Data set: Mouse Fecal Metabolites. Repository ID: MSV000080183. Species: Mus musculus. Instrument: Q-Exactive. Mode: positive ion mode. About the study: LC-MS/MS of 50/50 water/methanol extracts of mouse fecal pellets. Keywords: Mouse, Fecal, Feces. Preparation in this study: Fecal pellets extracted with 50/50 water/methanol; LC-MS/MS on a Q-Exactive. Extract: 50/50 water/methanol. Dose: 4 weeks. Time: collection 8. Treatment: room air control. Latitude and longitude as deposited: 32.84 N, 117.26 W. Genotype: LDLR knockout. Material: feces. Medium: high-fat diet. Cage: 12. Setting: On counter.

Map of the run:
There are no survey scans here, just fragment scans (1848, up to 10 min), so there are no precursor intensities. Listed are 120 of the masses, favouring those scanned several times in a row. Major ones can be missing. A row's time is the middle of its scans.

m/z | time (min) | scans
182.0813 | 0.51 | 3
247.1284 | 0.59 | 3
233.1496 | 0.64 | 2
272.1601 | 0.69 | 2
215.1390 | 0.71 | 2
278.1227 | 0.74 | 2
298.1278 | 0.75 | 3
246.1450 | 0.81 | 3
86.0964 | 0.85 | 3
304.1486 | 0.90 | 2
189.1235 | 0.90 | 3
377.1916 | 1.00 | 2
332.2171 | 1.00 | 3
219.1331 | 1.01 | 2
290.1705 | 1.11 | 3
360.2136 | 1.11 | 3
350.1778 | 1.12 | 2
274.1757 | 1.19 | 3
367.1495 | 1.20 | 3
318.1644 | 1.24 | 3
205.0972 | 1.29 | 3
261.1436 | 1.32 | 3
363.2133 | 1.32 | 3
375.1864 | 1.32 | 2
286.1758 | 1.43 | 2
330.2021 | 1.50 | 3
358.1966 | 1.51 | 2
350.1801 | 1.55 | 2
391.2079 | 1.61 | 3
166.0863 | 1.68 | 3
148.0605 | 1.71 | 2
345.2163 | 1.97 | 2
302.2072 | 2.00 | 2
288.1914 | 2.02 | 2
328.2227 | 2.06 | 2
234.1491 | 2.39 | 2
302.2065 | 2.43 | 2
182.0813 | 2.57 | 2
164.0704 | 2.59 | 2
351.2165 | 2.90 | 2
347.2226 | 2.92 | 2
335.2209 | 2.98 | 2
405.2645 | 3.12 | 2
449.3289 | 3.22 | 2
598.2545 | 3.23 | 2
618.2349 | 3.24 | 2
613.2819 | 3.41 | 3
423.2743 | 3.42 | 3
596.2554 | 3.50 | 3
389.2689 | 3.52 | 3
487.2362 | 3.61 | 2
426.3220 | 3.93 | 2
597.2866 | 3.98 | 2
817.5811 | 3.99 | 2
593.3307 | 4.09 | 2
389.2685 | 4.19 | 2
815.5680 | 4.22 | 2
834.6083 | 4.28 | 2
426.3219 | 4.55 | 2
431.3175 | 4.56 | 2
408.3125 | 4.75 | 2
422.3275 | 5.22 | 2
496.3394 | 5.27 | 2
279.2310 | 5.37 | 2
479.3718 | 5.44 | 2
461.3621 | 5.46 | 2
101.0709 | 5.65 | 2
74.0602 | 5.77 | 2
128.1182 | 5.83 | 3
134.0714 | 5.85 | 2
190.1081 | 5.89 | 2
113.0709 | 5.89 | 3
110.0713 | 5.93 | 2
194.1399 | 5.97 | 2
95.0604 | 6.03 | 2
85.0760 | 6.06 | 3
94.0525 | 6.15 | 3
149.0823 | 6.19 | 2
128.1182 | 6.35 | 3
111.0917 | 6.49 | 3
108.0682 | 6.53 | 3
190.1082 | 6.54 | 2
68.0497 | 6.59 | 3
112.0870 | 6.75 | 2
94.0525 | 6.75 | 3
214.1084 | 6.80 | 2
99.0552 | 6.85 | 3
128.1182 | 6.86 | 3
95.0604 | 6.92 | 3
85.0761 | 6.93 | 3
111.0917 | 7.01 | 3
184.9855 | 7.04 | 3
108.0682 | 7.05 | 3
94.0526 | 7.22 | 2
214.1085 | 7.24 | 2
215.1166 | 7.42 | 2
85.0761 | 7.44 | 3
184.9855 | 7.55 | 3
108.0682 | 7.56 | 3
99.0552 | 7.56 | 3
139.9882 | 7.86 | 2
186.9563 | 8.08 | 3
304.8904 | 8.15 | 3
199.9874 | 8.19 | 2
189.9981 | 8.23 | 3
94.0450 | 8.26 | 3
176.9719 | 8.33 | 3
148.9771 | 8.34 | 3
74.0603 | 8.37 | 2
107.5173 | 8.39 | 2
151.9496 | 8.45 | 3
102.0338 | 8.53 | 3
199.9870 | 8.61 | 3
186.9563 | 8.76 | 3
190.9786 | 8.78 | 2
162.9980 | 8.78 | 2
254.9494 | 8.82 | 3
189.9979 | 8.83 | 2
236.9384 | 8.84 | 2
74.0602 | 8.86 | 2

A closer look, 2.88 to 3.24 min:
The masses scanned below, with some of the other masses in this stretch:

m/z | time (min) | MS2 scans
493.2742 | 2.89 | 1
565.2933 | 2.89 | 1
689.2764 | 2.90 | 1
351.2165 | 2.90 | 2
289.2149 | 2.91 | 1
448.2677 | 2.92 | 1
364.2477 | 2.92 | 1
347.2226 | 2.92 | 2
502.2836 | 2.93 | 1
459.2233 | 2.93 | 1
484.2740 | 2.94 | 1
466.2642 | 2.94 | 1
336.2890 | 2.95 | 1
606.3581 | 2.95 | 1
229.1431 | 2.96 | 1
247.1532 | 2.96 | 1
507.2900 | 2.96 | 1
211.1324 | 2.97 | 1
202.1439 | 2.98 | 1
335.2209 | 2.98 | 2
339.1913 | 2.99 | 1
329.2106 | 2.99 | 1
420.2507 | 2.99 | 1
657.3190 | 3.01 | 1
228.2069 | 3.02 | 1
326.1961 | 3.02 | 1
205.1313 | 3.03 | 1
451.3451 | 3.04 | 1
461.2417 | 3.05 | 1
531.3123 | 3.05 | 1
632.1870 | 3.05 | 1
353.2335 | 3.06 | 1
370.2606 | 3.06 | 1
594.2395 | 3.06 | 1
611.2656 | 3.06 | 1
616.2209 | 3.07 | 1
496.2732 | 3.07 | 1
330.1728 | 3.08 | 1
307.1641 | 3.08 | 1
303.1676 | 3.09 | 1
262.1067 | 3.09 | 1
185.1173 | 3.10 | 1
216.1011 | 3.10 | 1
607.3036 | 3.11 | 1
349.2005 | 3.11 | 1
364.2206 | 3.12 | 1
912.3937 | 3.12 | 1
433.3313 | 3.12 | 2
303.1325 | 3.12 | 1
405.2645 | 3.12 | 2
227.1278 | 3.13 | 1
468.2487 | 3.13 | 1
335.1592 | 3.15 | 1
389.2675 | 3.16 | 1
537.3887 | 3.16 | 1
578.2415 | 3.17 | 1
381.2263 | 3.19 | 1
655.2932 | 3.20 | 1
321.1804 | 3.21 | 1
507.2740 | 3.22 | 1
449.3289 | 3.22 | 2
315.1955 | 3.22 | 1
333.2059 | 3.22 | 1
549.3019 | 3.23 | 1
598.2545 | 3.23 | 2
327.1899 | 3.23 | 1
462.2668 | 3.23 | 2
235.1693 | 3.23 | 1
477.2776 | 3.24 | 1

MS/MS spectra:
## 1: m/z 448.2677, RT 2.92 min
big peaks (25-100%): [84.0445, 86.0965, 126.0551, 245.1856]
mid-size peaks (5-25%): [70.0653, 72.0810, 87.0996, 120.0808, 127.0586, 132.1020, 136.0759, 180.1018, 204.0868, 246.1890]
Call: Small ions: 120.0808 C8H10N+, 86.0965 C5H12N+, 84.0445 C4H6NO+, 72.0810 C4H10N+, 70.0653 C4H8N+.

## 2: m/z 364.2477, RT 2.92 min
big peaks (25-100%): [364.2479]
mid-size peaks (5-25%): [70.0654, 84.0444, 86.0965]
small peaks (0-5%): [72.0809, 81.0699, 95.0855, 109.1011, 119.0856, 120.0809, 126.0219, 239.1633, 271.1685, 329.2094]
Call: Precursor loses H2O + NH3 to 329.2094. Ranked ion formulas (unconfirmed): C21H34NO4+ 0.78. If C21H34NO4+: peaks explained: 329.2094 C21H29O3+, 271.1685 C18H23O2+, 239.1633 C14H23O3+, 120.0809 C8H10N+, 119.0856 C9H11+, 109.1011 C8H13+, 95.0855 C7H11+, 86.0965 C5H12N+, 84.0444 C4H6NO+, 81.0699 C6H9+, 72.0809 C4H10N+, 70.0654 C4H8N+.

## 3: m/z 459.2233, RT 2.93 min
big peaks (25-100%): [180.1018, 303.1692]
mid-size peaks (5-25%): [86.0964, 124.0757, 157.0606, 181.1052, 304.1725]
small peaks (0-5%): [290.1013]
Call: Small ions: 157.0606 C6H9N2O3+, 86.0964 C5H12N+. Ranked ion formulas (unconfirmed): C23H31N4O6+ 0.30.

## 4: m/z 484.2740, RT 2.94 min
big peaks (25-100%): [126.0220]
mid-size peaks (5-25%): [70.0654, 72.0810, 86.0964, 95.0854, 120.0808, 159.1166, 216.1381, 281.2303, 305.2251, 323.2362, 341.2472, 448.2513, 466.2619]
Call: Best ion formula, uncertain: C25H42NO6S+. Estimated probability 0.57.
Annotated peaks: 70.0654: C4H8N+ | 72.0810: C4H10N+ | 86.0964: C5H12N+ | 95.0854: C7H11+ | 120.0808: C8H10N+ | 126.0220: C2H8NO3S+ | 159.1166: C12H15+ | 216.1381: C14H18NO+ | 281.2303: C18H33S+ | 305.2251: C23H29+ | 323.2362: C23H31O+ | 341.2472: C23H33O2+ | 448.2513: C25H38NO4S+ | 466.2619: C25H40NO5S+
Candidates, with the chance of each: CC(CC(=O)NCCS(=O)(=O)O)C1CCC2C3C(O)CC4CC(=O)CCC4(C)C3CCC12C as [M+H]+ (in silico), p=7% | CC(CC(=O)NCCS(=O)(=O)O)C1CCC2C3C(O)C(O)C4CC(O)CCC4(C)C3CCC12C as [M+H-H2O]+ (in silico), p=4% | other, p=89%

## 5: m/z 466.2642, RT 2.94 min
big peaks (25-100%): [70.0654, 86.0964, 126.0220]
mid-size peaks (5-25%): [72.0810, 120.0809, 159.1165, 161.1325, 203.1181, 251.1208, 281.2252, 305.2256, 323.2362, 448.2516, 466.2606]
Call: The ion is C25H40NO5S+. Estimated probability 0.99. Class: Steroids and steroid derivatives.
Annotated peaks: 70.0654: C4H8N+ | 72.0810: C4H10N+ | 86.0964: C5H12N+ | 120.0809: C8H10N+ | 126.0220: C2H8NO3S+ | 159.1165: C12H15+ | 161.1325: C12H17+ | 281.2252: C21H29+ | 305.2256: C23H29+ | 323.2362: C23H31O+ | 448.2516: C25H38NO4S+ | 466.2606: C25H40NO5S+ precursor

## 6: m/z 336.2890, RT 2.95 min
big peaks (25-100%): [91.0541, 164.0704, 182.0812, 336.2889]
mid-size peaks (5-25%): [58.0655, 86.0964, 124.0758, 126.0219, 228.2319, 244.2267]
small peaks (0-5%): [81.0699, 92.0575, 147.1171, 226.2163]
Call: The ion is C21H38NO2+. Estimated probability 0.92.
Annotated peaks: 58.0655: C3H8N+ | 81.0699: C6H9+ | 86.0964: C5H12N+ | 91.0541: C7H7+ | 124.0758: C7H10NO+ | 147.1171: C11H15+ | 226.2163: C14H28NO+ | 228.2319: C14H30NO+ | 244.2267: C14H30NO2+ | 336.2889: C21H38NO2+ precursor

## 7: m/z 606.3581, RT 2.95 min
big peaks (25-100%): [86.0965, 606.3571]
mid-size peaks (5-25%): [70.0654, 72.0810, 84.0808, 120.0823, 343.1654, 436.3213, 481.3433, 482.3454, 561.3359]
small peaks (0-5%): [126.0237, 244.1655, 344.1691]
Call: Precursor loses CH3NO to 561.3359. Small ions: 86.0965 C5H12N+, 84.0808 C5H10N+, 72.0810 C4H10N+, 70.0654 C4H8N+.

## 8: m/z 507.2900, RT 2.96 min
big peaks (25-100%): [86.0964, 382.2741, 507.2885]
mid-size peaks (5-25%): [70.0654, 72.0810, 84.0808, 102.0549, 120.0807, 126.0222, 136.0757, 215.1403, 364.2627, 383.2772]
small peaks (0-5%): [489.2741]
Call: Best ion formula, uncertain: C27H43N2O5S+. Another ion of the same compound would help confirm this. Estimated probability 0.78.
Annotated peaks: 70.0654: C4H8N+ | 72.0810: C4H10N+ | 84.0808: C5H10N+ | 86.0964: C5H12N+ | 102.0549: C4H8NO2+ | 120.0807: C8H10N+ | 126.0222: C2H8NO3S+ | 136.0757: C8H10NO+ | 215.1403: C10H19N2O3+ | 364.2627: C25H34NO+ | 382.2741: C25H36NO2+ | 507.2885: C27H43N2O5S+ precursor

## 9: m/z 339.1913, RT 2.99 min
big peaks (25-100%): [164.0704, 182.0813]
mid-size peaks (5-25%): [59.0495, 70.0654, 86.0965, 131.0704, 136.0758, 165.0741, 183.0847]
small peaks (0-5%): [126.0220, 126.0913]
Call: Best ion formula, uncertain: C20H28NaO3+. Another ion of the same compound would help confirm this. Some main peaks are unassigned, so the spectrum may be mixed.

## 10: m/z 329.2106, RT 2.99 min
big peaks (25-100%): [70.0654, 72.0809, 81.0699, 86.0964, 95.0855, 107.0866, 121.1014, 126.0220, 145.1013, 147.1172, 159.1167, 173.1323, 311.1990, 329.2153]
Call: Precursor loses H2O to 311.1990. Small ions: 173.1323 C13H17+, 159.1167 C12H15+, 147.1172 C11H15+, 145.1013 C11H13+, 121.1014 C9H13+, 95.0855 C7H11+, 86.0964 C5H12N+, 81.0699 C6H9+, 72.0809 C4H10N+, 70.0654 C4H8N+.

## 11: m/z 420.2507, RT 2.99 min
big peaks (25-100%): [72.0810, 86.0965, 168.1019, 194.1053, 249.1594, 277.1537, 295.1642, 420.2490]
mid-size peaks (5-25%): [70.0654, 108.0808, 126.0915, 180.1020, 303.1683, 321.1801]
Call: Best ion formula, uncertain: C22H34N3O5+. A better scan would help confirm this. Estimated probability 0.84.
Annotated peaks: 70.0654: C4H8N+ | 72.0810: C4H10N+ | 86.0965: C5H12N+ | 108.0808: C7H10N+ | 126.0915: C7H12NO+ | 168.1019: C9H14NO2+ | 180.1020: C10H14NO2+ | 194.1053: C10H14N2O2+• | 249.1594: C14H21N2O2+ | 277.1537: C15H21N2O3+ | 295.1642: C15H23N2O4+ | 321.1801: C17H25N2O4+ | 420.2490: C22H34N3O5+ precursor

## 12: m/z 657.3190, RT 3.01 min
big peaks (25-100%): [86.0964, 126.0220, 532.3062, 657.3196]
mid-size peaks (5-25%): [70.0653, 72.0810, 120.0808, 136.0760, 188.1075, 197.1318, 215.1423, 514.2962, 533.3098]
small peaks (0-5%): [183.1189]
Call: Small ions: 136.0760 C8H10NO+, 120.0808 C8H10N+, 86.0964 C5H12N+, 72.0810 C4H10N+, 70.0653 C4H8N+.

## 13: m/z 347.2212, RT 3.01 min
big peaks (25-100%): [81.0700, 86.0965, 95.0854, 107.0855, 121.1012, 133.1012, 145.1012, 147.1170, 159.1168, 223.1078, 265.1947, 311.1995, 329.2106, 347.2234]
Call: Precursor loses H2O to 329.2106, 2 H2O to 311.1995. Small ions: 159.1168 C12H15+, 147.1170 C11H15+, 145.1012 C11H13+, 133.1012 C10H13+, 121.1012 C9H13+, 107.0855 C8H11+, 95.0854 C7H11+, 86.0965 C5H12N+, 81.0700 C6H9+.

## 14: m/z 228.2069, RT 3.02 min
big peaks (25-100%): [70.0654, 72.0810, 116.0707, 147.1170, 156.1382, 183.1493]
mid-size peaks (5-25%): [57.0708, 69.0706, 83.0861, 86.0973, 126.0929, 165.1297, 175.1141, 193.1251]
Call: Best ion formula, uncertain: C12H26N3O+. The call may need more than this one scan. Estimated probability 0.80.
Annotated peaks: 57.0708: C4H9+ | 69.0706: C5H9+ | 70.0654: C4H8N+ | 72.0810: C4H10N+ | 83.0861: C6H11+ | 86.0973: C5H12N+ | 156.1382: C9H18NO+ | 183.1493: C10H19N2O+

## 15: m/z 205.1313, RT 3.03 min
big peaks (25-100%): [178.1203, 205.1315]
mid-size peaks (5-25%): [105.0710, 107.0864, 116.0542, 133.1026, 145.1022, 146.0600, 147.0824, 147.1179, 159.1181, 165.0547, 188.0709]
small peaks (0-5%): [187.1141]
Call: Best ion formula, uncertain: C10H18N2NaO+. A better scan would help confirm this.

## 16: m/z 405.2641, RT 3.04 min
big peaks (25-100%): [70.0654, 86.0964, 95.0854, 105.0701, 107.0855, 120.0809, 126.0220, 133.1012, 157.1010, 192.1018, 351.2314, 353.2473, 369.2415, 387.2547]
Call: Precursor loses H2O to 387.2547, 2 H2O to 369.2415, 3 H2O to 351.2314. Small ions: 157.1010 C12H13+, 133.1012 C10H13+, 120.0809 C8H10N+, 107.0855 C8H11+, 105.0701 C8H9+, 95.0854 C7H11+, 86.0964 C5H12N+, 70.0654 C4H8N+.

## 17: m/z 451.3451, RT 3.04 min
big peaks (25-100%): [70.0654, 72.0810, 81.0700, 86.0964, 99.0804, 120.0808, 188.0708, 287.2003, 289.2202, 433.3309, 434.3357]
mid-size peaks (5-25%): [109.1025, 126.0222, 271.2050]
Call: Small ions: 120.0808 C8H10N+, 86.0964 C5H12N+, 81.0700 C6H9+, 72.0810 C4H10N+, 70.0654 C4H8N+.

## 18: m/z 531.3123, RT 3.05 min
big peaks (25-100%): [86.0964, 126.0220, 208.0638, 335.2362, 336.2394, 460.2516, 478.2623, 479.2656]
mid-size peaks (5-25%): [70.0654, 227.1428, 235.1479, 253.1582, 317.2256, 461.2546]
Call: Tentatively 7-oxo-taurodeoxycholate, CC(CCC(=O)NCCS(=O)(=O)O)C1CCC2C3C(=O)CC4CC(O)CCC4(C)C3CC(O)C12C or a related isomer (C26H43NO7S, [M+NH4]+). Estimated probability 0.51.
Annotated peaks: 70.0654: C4H8N+ | 86.0964: C5H12N+ | 126.0220: C2H8NO3S+ | 208.0638: C7H14NO4S+ | 227.1428: C16H19O+ | 460.2516: C26H38NO4S+ | 478.2623: C26H40NO5S+
Candidates for C26H43NO7S [M+NH4]+, with the chance of each: 7-oxo-taurodeoxycholate, CC(CCC(=O)NCCS(=O)(=O)O)C1CCC2C3C(=O)CC4CC(O)CCC4(C)C3CC(O)C12C, p=39% | other, p=61%

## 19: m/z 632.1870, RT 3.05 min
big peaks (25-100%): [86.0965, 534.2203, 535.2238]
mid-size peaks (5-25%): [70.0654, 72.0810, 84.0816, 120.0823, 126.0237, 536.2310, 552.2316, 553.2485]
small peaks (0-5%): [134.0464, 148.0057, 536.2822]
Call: Precursor loses SO3 to 552.2316. Small ions: 86.0965 C5H12N+, 84.0816 C5H10N+, 72.0810 C4H10N+, 70.0654 C4H8N+.

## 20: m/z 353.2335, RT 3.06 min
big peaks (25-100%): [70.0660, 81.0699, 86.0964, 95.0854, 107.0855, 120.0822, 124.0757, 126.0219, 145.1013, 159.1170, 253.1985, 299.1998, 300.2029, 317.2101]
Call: Small ions: 159.1170 C12H15+, 145.1013 C11H13+, 107.0855 C8H11+, 95.0854 C7H11+, 86.0964 C5H12N+, 81.0699 C6H9+, 70.0660 C4H8N+.

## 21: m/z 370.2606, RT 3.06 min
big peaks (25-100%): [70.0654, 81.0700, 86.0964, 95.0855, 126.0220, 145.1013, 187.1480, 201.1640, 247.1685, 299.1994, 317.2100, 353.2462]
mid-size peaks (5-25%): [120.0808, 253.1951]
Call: Best ion formula, uncertain: C20H36NO5+. The call may need more than this one scan. Estimated probability 0.69.
Annotated peaks: 81.0700: C6H9+ | 95.0855: C7H11+ | 145.1013: C11H13+ | 187.1480: C14H19+ | 201.1640: C15H21+ | 253.1951: C19H25+ | 299.1994: C20H27O2+ | 317.2100: C20H29O3+

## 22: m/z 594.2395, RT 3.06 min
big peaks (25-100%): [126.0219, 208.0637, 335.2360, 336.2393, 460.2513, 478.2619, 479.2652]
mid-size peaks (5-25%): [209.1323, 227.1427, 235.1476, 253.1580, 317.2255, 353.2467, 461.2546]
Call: Ion C26H44NO10S2+, likely [M+H]+ of C26H43NO10S2; structure open. Estimated probability 0.75. Class: Steroids and steroid derivatives.
Annotated peaks: 126.0219: C2H8NO3S+ | 208.0637: C7H14NO4S+ | 209.1323: C16H17+ | 227.1427: C16H19O+ | 235.1476: C18H19+ | 253.1580: C18H21O+ | 317.2255: C24H29+ | 335.2360: C24H31O+ | 353.2467: C24H33O2+ | 460.2513: C22H38NO9+ | 478.2619: C22H40NO10+

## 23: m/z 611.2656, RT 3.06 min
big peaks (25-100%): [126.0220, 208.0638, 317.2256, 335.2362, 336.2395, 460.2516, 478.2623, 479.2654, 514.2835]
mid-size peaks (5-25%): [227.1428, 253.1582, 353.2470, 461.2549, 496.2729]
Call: Comes out with scan 22, and together they fit one molecule, C26H43NO10S2, as [M+H]+ there and [M+NH4]+ here. The ion is then C26H47N2O10S2+.
Annotated peaks: 126.0220: C2H8NO3S+ | 208.0638: C7H14NO4S+ | 227.1428: C16H19O+ | 460.2516: C22H38NO9+ | 478.2623: C22H40NO10+ | 496.2729: C23H46NO6S2+ | 514.2835: C26H44NO7S+

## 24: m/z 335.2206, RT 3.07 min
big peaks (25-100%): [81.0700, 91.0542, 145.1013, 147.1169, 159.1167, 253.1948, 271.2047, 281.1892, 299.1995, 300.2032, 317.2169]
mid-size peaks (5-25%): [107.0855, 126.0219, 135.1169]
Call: Precursor loses 2 H2O to 299.1995, 3 H2O to 281.1892, CH2O2 + H2O to 271.2047. Small ions: 159.1167 C12H15+, 147.1169 C11H15+, 145.1013 C11H13+, 135.1169 C10H15+, 107.0855 C8H11+, 91.0542 C7H7+, 81.0700 C6H9+.

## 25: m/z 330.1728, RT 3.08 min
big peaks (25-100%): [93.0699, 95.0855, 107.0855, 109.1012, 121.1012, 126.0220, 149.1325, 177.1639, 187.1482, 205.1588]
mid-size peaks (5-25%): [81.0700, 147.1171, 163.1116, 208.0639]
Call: Best ion formula, uncertain: C16H28NO4S+. A better scan would help confirm this. Estimated probability 0.77.
Annotated peaks: 81.0700: C6H9+ | 93.0699: C7H9+ | 95.0855: C7H11+ | 107.0855: C8H11+ | 109.1012: C8H13+ | 121.1012: C9H13+ | 126.0220: C2H8NO3S+ | 147.1171: C11H15+ | 149.1325: C11H17+ | 163.1116: C11H15O+ | 177.1639: C13H21+ | 187.1482: C14H19+ | 205.1588: C14H21O+ | 208.0639: C7H14NO4S+

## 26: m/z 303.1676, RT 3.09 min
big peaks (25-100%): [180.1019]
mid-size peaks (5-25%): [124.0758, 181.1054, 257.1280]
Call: Best ion formula, uncertain: C17H23N2O3+. Estimated probability 0.53.
Annotated peaks: 124.0758: C7H10NO+ | 180.1019: C10H14NO2+ | 257.1280: C15H17N2O2+

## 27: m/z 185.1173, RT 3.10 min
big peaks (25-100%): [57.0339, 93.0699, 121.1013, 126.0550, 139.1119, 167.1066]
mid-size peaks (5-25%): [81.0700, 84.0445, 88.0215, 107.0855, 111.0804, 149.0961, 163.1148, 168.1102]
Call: The ion is C10H17O3+. Estimated probability 1.00.
Annotated peaks: 57.0339: C3H5O+ | 81.0700: C6H9+ | 93.0699: C7H9+ | 107.0855: C8H11+ | 111.0804: C7H11O+ | 121.1013: C9H13+ | 139.1119: C9H15O+ | 149.0961: C10H13O+ | 167.1066: C10H15O2+

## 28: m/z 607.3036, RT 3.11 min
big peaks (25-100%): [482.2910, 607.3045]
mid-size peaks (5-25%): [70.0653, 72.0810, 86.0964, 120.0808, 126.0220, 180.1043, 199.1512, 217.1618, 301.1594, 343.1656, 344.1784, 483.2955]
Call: Best formula C33H40F2N6OS as [M+H]+; not identified further.
Annotated peaks: 70.0653: C4H8N+ | 72.0810: C4H10N+ | 86.0964: C5H12N+ | 120.0808: C8H10N+ | 199.1512: C12H23S+ | 217.1618: C12H25OS+ | 344.1784: C19H26N3OS+ | 607.3045: C33H41F2N6OS+ precursor

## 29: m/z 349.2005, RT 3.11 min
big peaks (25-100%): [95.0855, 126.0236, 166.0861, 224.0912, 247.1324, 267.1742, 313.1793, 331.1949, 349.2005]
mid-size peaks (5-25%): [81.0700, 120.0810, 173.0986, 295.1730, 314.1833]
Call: Precursor loses 2 H2O to 313.1793. Small ions: 120.0810 C8H10N+, 95.0855 C7H11+, 81.0700 C6H9+.

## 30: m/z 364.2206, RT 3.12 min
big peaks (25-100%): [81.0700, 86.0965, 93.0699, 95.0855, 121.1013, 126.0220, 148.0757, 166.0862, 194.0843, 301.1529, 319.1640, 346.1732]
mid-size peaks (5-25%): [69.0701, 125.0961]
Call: Best ion formula, uncertain: C19H30N3O4+. A better scan would help confirm this. Estimated probability 0.68.
Annotated peaks: 69.0701: C5H9+ | 81.0700: C6H9+ | 86.0965: C5H12N+ | 93.0699: C7H9+ | 95.0855: C7H11+ | 121.1013: C9H13+ | 125.0961: C8H13O+ | 148.0757: C9H10NO+ | 166.0862: C9H12NO2+ | 194.0843: C13H10N2+• | 301.1529: C17H21N2O3+ | 319.1640: C17H23N2O4+

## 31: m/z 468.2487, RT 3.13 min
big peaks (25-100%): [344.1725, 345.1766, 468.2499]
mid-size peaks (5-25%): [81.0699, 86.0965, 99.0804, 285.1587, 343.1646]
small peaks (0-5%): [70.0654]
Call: Small ions: 86.0965 C5H12N+, 81.0699 C6H9+.

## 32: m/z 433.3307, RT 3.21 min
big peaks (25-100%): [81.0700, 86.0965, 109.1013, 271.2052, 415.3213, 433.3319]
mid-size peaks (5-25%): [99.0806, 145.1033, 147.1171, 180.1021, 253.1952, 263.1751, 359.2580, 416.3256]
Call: Precursor loses H2O to 415.3213. Small ions: 147.1171 C11H15+, 109.1013 C8H13+, 86.0965 C5H12N+, 81.0700 C6H9+.

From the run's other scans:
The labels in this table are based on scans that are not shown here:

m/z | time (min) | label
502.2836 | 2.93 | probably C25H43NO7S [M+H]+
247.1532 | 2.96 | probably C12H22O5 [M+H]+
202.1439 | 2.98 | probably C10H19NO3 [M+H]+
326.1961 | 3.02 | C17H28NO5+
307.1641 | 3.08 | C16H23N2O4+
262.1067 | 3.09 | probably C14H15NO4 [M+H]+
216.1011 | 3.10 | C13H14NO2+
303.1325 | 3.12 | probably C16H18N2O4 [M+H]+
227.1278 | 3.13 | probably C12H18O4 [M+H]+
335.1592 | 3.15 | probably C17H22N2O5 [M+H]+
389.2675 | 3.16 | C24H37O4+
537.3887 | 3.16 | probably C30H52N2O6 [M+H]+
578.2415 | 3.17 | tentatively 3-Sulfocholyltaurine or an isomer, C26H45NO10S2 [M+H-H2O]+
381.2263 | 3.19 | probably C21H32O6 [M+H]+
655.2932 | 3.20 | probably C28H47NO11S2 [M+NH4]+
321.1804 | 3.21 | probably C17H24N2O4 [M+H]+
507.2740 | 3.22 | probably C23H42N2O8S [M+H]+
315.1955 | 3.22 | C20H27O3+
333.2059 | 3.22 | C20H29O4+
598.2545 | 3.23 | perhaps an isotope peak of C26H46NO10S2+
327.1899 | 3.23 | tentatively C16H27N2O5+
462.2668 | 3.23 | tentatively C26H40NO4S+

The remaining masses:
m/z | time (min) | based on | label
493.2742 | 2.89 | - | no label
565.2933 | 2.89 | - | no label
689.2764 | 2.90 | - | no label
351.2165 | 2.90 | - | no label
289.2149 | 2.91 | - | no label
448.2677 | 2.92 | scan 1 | no label
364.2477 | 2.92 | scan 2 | no label
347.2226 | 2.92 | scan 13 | no label
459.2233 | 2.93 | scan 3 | no label
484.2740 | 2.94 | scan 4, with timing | probably [M+H-H2O]+ of the molecule that gives 502.2836 (C25H43NO7S)
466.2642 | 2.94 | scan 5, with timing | probably [M+H-2H2O]+ of the molecule that gives 502.2836 (C25H43NO7S)
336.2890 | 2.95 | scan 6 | C21H38NO2+
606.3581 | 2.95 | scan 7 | no label
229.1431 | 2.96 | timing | probably [M+H-H2O]+ of the molecule that gives 247.1532 (C12H22O5)
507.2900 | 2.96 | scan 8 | tentatively C27H43N2O5S+
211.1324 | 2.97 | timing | probably [M+H-2H2O]+ of the molecule that gives 247.1532 (C12H22O5)
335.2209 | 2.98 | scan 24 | no label
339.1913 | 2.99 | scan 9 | tentatively C20H28NaO3+ (the spectrum may be mixed)
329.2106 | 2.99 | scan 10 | no label
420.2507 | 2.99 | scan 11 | tentatively C22H34N3O5+
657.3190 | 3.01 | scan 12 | no label
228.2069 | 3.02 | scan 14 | tentatively C12H26N3O+
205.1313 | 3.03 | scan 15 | tentatively C10H18N2NaO+
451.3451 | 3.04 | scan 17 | no label
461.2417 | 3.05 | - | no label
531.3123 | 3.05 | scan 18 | tentatively 7-oxo-taurodeoxycholate or an isomer, C26H43NO7S [M+NH4]+
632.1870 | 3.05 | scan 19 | no label
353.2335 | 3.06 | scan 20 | no label
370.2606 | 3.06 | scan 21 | tentatively C20H36NO5+
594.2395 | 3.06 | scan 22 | probably C26H43NO10S2 [M+H]+
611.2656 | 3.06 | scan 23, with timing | probably [M+NH4]+ of the molecule that gives 594.2395 (C26H43NO10S2)
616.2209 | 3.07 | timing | probably [M+Na]+ of the molecule that gives 594.2395 (C26H43NO10S2)
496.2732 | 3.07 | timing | probably [M+H-H2O]+ of the molecule that gives 531.3123 (tentatively 7-oxo-taurodeoxycholate or an isomer)
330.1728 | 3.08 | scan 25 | tentatively C16H28NO4S+
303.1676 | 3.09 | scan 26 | tentatively C17H23N2O3+
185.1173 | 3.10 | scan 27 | C10H17O3+
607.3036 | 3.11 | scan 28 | probably C33H40F2N6OS [M+H]+
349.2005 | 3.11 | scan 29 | no label
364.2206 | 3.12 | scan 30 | tentatively C19H30N3O4+
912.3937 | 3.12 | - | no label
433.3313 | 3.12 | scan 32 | no label
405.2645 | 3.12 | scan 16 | no label
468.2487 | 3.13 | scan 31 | no label
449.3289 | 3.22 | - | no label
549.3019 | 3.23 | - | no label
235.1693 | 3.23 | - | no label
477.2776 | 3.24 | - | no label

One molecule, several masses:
- At 2.93 min, 3 masses probably come from one molecule, C25H43NO7S: 502.2836 [M+H]+, 484.2740 [M+H-H2O]+ and 466.2642 [M+H-2H2O]+.
- At 2.96 min, 3 masses probably come from one molecule, C12H22O5: 247.1532 [M+H]+, 229.1431 [M+H-H2O]+ and 211.1324 [M+H-2H2O]+.
- At 3.05 min, 2 masses probably come from one molecule, tentatively 7-oxo-taurodeoxycholate or an isomer (C26H43NO7S): 531.3123 [M+NH4]+ and 496.2732 [M+H-H2O]+.
- At 3.06 min, 3 masses probably come from one molecule, C26H43NO10S2: 594.2395 [M+H]+, 616.2209 [M+Na]+ and 611.2656 [M+NH4]+.